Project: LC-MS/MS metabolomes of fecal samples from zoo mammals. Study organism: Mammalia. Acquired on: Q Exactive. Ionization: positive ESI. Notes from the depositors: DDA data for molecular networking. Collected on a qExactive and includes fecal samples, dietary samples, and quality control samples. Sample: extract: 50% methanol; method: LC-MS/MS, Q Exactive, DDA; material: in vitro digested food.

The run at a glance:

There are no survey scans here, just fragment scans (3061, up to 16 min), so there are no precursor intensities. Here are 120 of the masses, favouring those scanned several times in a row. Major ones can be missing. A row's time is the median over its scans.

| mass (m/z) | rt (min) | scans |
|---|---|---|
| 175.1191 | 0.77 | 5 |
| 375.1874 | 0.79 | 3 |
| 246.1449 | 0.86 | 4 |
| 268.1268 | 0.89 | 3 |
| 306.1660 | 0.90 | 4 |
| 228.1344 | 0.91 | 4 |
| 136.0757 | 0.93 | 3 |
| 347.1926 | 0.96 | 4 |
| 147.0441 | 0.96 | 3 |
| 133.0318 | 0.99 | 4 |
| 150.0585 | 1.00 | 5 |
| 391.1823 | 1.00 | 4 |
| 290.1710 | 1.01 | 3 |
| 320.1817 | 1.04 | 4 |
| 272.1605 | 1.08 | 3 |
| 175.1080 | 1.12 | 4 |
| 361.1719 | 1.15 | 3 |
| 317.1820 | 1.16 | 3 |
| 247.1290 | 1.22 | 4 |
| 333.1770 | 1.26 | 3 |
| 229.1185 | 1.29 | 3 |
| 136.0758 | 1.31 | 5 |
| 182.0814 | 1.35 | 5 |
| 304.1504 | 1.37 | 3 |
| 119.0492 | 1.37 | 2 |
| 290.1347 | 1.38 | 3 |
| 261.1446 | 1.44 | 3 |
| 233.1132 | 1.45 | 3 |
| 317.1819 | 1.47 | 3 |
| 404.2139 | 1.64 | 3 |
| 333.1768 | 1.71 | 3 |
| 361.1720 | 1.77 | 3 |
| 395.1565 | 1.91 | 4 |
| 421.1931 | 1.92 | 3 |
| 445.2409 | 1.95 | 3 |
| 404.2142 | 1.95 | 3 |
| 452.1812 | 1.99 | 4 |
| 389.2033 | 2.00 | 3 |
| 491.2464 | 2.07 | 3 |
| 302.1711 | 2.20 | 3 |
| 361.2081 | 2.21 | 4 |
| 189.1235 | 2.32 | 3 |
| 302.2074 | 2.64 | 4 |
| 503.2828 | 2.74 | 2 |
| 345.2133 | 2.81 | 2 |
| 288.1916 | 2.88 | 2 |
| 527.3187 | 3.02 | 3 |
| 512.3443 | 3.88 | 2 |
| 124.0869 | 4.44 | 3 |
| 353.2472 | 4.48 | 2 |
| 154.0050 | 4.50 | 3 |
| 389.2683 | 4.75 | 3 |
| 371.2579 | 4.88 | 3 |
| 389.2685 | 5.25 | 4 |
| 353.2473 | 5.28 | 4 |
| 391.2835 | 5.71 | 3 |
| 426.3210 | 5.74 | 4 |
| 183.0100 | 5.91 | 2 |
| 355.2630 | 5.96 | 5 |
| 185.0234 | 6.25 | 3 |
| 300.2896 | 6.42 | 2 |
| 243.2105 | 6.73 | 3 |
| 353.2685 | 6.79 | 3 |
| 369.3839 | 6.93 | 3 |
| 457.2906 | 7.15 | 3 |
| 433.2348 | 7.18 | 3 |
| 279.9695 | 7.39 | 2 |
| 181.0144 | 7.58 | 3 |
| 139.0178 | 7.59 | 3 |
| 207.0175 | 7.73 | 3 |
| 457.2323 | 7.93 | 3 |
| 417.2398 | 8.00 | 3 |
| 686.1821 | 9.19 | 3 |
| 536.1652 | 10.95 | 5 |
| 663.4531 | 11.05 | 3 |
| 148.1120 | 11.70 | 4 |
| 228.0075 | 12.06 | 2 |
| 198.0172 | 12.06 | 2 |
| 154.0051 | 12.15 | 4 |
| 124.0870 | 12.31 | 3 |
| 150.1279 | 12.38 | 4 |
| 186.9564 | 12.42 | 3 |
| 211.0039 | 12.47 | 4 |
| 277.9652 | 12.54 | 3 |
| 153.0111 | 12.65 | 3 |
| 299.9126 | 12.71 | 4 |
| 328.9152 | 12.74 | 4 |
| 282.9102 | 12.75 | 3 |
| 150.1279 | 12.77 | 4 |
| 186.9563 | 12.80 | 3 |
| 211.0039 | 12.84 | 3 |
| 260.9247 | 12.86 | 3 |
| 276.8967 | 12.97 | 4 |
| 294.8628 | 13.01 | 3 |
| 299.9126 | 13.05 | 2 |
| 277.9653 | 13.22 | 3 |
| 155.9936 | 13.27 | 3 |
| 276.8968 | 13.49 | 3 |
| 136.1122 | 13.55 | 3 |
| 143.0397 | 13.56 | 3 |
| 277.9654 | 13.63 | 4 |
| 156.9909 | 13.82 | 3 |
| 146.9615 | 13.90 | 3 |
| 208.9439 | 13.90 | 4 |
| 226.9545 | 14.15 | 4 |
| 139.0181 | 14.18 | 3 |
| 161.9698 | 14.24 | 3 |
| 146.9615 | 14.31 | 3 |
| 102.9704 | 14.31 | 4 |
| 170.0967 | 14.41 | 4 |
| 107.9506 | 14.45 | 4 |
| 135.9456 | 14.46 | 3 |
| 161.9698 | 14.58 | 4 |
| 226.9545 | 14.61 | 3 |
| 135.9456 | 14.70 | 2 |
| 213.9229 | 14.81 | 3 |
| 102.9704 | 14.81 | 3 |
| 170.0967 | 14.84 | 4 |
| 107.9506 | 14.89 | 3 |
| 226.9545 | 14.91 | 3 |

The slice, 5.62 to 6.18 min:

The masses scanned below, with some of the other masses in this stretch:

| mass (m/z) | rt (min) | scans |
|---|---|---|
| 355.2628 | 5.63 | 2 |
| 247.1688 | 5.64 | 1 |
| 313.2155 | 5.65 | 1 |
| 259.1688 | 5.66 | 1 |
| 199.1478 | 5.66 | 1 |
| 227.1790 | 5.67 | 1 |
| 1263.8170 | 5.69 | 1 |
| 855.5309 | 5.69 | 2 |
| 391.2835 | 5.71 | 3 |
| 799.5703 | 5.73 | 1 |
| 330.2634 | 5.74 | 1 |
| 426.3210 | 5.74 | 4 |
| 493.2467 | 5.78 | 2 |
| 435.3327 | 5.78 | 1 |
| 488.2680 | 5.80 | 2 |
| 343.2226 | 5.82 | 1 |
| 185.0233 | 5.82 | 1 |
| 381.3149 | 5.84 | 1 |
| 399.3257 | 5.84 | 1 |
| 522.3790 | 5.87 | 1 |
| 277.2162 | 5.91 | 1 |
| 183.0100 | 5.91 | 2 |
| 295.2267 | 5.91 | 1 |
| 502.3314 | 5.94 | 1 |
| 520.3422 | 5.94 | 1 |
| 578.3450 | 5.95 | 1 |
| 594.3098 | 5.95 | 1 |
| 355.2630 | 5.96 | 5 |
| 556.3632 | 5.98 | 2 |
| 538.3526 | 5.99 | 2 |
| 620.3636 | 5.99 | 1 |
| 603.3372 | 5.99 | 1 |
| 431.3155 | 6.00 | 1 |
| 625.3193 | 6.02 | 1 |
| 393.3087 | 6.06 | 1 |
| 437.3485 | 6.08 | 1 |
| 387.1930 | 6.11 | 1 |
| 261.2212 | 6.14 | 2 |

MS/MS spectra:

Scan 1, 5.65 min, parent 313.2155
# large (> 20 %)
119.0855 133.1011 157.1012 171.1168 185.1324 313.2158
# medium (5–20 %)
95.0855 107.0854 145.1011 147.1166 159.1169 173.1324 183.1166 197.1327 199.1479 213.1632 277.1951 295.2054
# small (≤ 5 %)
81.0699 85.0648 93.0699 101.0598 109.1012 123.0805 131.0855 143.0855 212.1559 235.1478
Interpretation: Fragments: 133.1011 C10H13+, 119.0855 C9H11+. Ion formula probably C21H29O2+. Estimated probability 0.81.

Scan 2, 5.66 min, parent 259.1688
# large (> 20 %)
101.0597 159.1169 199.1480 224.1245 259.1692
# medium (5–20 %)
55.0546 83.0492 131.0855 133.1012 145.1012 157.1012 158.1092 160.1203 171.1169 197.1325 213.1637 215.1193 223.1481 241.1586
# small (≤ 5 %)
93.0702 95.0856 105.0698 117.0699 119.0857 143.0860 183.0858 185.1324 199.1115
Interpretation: Fragments: 159.1169 C12H15+, 101.0597 C5H9O2+. The ion is C17H23O2+. Estimated probability 0.99.

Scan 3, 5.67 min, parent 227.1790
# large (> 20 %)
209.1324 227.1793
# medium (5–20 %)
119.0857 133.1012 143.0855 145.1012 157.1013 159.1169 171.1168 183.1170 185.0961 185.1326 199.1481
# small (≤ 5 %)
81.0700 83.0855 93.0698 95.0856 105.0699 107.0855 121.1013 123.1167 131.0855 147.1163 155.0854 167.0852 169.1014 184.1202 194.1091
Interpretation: Fragment formulas: 185.1326 C14H17+, 157.1013 C12H13+. The ion is C17H23+. Estimated probability 1.00.

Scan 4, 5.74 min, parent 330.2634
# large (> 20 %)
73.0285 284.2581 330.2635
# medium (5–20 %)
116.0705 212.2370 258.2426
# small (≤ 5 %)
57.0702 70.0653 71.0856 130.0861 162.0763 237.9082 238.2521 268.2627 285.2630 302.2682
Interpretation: Fragment formulas: 284.2581 C17H34NO2+, 258.2426 C15H32NO2+, 212.2370 C14H30N+, 116.0705 C5H10NO2+, 73.0285 C3H5O2+, 57.0702 C4H9+. The ion is C18H36NO4+. Estimated probability 0.96. Class: Carboxylic acids and derivatives.

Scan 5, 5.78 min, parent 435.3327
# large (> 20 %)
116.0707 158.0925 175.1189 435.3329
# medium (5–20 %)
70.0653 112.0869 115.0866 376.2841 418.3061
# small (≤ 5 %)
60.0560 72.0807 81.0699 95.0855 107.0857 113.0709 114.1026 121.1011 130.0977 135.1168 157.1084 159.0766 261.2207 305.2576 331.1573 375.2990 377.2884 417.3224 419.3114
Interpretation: Peaks explained: 376.2841 C23H38NO3+, 175.1189 C6H15N4O2+, 158.0925 C6H12N3O2+, 116.0707 C5H10NO2+, 115.0866 C5H11N2O+, 70.0653 C4H8N+. Likely formula C24H42N4O3 ([M+H]+, ion C24H43N4O3+). Estimated probability 0.98. Class: Carboxylic acids and derivatives.

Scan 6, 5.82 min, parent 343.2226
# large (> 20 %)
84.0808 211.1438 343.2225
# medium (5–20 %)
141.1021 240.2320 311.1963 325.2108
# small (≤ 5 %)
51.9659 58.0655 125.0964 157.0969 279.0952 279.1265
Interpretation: Fragment formulas: 240.2320 C15H30NO+, 211.1438 C11H19N2O2+, 84.0808 C5H10N+. Likely formula C17H30N2O5 ([M+H]+, ion C17H31N2O5+). Estimated probability 0.82.

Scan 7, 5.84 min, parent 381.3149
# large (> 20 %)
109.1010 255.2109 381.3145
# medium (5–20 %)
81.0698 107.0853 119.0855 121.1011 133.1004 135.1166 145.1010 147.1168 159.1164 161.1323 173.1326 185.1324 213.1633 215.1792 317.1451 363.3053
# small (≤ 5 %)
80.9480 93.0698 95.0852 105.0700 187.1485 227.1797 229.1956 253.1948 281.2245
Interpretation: Fragment formulas: 255.2109 C19H27+, 213.1633 C16H21+, 145.1010 C11H13+, 109.1010 C8H13+. The ion is C27H41O+. Estimated probability 1.00. Class: Steroids and steroid derivatives.

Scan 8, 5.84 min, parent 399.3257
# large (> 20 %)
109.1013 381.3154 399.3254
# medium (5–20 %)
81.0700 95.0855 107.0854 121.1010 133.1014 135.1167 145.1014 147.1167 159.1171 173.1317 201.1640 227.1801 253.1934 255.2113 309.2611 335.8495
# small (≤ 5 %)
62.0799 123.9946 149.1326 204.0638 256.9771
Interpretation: Assigned product ions: 381.3154 C27H41O+, 145.1014 C11H13+, 109.1013 C8H13+. The ion is C27H43O2+. Estimated probability 1.00. Class: Steroids and steroid derivatives.

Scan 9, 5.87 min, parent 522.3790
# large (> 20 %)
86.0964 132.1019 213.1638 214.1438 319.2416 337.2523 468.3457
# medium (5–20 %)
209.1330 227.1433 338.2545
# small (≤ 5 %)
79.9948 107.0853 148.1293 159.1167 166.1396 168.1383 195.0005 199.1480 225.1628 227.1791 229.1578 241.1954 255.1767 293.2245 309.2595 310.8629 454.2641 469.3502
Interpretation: Assigned ions: 468.3457 C30H46NO3+, 227.1433 C16H19O+, 214.1438 C11H20NO3+, 213.1638 C16H21+, 132.1019 C6H14NO2+, 86.0964 C5H12N+. Leucocholic acid, CC(C)CC(NC(=O)CCC(C)C1CCC2C3C(O)CC4CC(O)CCC4(C)C3CC(O)C12C)C(=O)O or a close isomer (C30H51NO6, [M+H]+). Estimated probability 0.96. Class: Steroids and steroid derivatives.
Chance of each structure for C30H51NO6 [M+H]+: Leucocholic acid, CC(C)CC(NC(=O)CCC(C)C1CCC2C3C(O)CC4CC(O)CCC4(C)C3CC(O)C12C)C(=O)O, p=8%; Ile-CA, CCC(C)C(NC(=O)CCC(C)C1CCC2C3C(O)CC4CC(O)CCC4(C)C3CC(O)C12C)C(=O)O, p=6%; CC(CCC(=O)NCCCCCC(=O)O)C1CCC2C3C(O)CC4CC(O)CCC4(C)C3CC(O)C12C, p=6%; CCC(C)C(NC(=O)CCC(C)C1CCC2C3CC(O)C4CC(O)CCC4(C)C3CC(O)C12C)C(=O)O, p=3%; COC(=O)C(NC(=O)CCC(C)C1CCC2C3C(O)CC4CC(O)CCC4(C)C3CC(O)C12C)C(C)C, p=3%; not listed, p=74%

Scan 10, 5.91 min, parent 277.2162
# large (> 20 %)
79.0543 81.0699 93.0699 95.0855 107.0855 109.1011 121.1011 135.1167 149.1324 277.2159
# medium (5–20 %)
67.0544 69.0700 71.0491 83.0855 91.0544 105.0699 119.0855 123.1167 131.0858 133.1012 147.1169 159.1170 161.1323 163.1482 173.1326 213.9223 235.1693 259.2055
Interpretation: Assigned product ions: 135.1167 C10H15+, 121.1011 C9H13+, 107.0855 C8H11+. The ion is C18H29O2+. Estimated probability 1.00.

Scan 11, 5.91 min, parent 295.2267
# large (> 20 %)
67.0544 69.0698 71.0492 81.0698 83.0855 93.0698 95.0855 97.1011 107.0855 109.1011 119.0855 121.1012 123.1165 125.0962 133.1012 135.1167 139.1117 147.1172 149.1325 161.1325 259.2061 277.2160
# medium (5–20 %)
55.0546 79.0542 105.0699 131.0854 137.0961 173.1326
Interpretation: Peaks explained: 277.2160 C18H29O2+, 121.1012 C9H13+, 95.0855 C7H11+. The ion is C18H31O3+. Estimated probability 1.00.

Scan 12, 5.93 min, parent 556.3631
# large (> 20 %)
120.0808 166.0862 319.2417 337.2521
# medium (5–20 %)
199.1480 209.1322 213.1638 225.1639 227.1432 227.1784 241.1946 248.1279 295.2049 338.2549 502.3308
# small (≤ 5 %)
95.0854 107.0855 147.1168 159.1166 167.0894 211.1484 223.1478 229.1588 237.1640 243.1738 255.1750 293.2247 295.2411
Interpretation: Fragments: 337.2521 C24H33O+, 166.0862 C9H12NO2+. Phe-CA, C33H49NO6, [M+H]+, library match (level 2). SMILES CC(CCC(=O)NC(Cc1ccccc1)C(=O)O)C1CCC2C3C(O)CC4CC(O)CCC4(C)C3CC(O)C12C

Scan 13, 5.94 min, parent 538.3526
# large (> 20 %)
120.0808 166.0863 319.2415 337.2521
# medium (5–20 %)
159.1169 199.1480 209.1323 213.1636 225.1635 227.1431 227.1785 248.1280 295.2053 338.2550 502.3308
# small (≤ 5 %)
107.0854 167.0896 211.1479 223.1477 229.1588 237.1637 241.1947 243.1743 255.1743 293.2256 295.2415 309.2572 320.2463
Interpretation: Appears at about the same time as scan 12, and the two masses fit one molecule, C33H49NO6, as [M+H]+ there and [M+H-H2O]+ here. So this ion is probably C33H48NO5+.

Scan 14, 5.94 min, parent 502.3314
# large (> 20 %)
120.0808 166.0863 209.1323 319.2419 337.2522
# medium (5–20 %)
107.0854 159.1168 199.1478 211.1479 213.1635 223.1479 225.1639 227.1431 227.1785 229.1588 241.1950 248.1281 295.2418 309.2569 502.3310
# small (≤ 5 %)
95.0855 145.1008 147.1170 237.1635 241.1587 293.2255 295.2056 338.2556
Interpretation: Level 3: related to the [M+H-2H2O]+ ion of Phe-DCA, CC(CCC(=O)NC(Cc1ccccc1)C(=O)O)C1CCC2C3CCC4CC(O)CCC4(C)C3CC(O)C12C, with -H2 (-2.0157 Da). That gives C33H44NO3+. The link is tentative.

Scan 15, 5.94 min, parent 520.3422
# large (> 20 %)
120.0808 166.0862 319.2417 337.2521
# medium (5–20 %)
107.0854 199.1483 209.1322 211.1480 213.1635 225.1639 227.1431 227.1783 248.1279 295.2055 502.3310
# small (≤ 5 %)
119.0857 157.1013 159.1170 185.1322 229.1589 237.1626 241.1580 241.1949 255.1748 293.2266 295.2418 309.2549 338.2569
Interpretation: Appears at about the same time as scan 12, and together they fit one molecule, C33H49NO6, as [M+H]+ there and [M+H-2H2O]+ here. Marker ions: 120.0808 phenylalanine immonium. [M+H-2H2O]+ of Phe-CA (C33H49NO6); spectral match. CC(CCC(=O)NC(Cc1ccccc1)C(=O)O)C1CCC2C3C(O)CC4CC(O)CCC4(C)C3CC(O)C12C The spectrum does not separate it from Phe-gMCA (CC(CCC(=O)NC(Cc1ccccc1)C(=O)O)C1CCC2C3C(O)C(O)C4CC(O)CCC4(C)C3CCC12C).

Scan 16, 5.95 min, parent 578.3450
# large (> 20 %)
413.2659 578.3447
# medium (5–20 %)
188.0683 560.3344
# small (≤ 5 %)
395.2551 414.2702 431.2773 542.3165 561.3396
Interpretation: Comes out with scan 12, and together they fit one molecule, C33H49NO6, as [M+H]+ there and [M+Na]+ here. Peaks explained: 560.3344 C33H47NNaO5+, 413.2659 C24H38NaO4+, 188.0683 C9H11NNaO2+. C33H49NO6, seen as [M+Na]+. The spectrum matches Phe-CA, CC(CCC(=O)NC(Cc1ccccc1)C(=O)O)C1CCC2C3C(O)CC4CC(O)CCC4(C)C3CC(O)C12C (MSI level 2).

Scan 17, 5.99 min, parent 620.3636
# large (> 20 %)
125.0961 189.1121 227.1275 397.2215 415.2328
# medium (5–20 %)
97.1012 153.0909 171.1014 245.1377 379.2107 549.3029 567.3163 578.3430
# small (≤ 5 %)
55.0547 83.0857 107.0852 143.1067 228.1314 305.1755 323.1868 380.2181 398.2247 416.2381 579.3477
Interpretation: Fragment formulas: 415.2328 C21H35O8+, 397.2215 C21H33O7+, 245.1377 C12H21O5+, 227.1275 C12H19O4+, 189.1121 C9H17O4+, 125.0961 C8H13O+. Ion formula probably C30H54NO12+.

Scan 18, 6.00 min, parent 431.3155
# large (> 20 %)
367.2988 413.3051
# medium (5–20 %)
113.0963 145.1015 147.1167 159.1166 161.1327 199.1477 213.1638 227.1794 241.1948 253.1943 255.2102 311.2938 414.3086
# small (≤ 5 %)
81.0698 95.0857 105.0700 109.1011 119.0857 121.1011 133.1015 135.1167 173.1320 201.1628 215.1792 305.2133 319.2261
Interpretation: Fragments: 413.3051 C27H41O3+, 367.2988 C26H39O+, 227.1794 C17H23+. The ion is C27H43O4+. Estimated probability 1.00. Class: Steroids and steroid derivatives.

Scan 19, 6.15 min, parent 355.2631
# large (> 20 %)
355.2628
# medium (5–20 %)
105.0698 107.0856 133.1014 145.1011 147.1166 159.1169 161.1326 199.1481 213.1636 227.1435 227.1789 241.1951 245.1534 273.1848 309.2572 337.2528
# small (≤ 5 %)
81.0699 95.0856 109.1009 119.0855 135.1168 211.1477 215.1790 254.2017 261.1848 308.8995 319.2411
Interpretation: Assigned ions: 245.1534 C16H21O2+, 213.1636 C16H21+, 159.1169 C12H15+, 145.1011 C11H13+. The ion is C24H35O2+. Estimated probability 1.00. Class: Steroids and steroid derivatives.

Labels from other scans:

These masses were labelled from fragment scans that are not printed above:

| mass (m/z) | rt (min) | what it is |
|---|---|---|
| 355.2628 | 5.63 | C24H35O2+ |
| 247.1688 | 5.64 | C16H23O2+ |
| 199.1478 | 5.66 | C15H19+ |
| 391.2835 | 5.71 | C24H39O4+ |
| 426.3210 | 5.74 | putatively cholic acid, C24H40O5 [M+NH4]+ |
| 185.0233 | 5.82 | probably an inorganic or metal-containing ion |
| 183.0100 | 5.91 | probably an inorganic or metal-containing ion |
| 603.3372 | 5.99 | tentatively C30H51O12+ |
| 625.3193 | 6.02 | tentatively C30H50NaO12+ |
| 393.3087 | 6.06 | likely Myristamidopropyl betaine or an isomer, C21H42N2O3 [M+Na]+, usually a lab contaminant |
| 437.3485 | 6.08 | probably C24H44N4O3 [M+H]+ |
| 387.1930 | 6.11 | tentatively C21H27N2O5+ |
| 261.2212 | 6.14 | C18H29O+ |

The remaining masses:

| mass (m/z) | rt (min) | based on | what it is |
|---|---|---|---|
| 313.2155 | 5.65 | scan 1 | tentatively C21H29O2+ |
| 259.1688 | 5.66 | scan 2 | C17H23O2+ |
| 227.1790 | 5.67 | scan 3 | C17H23+ |
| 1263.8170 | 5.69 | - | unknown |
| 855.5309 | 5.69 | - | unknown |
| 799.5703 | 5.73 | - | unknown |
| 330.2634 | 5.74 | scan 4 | C18H36NO4+ |
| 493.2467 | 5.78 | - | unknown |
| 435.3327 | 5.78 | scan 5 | probably C24H42N4O3 [M+H]+ |
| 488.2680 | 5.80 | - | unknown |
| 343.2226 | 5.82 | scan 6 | probably C17H30N2O5 [M+H]+ |
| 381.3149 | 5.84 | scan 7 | C27H41O+ |
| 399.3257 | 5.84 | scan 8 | C27H43O2+ |
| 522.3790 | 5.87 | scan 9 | Leucocholic acid or an isomer, C30H51NO6 [M+H]+ |
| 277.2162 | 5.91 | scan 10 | C18H29O2+ |
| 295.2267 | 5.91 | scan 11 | C18H31O3+ |
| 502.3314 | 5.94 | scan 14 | C33H44NO3+ |
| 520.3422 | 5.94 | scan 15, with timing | probably [M+H-2H2O]+ of the molecule that gives 556.3632 (putatively Phe-CA) |
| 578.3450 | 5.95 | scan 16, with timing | probably [M+Na]+ of the molecule that gives 556.3632 (putatively Phe-CA) |
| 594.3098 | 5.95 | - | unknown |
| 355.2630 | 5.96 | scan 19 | C24H35O2+ |
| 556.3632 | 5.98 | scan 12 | putatively Phe-CA, C33H49NO6 [M+H]+ |
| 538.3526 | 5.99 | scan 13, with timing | probably [M+H-H2O]+ of the molecule that gives 556.3632 (putatively Phe-CA) |
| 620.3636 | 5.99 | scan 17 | tentatively C30H54NO12+ |
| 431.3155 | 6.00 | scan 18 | C27H43O4+ |

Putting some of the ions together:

- At 5.98 min, 4 masses probably come from one molecule, putatively Phe-CA (C33H49NO6): 556.3632 [M+H]+, 578.3450 [M+Na]+, 538.3526 [M+H-H2O]+ and 520.3422 [M+H-2H2O]+.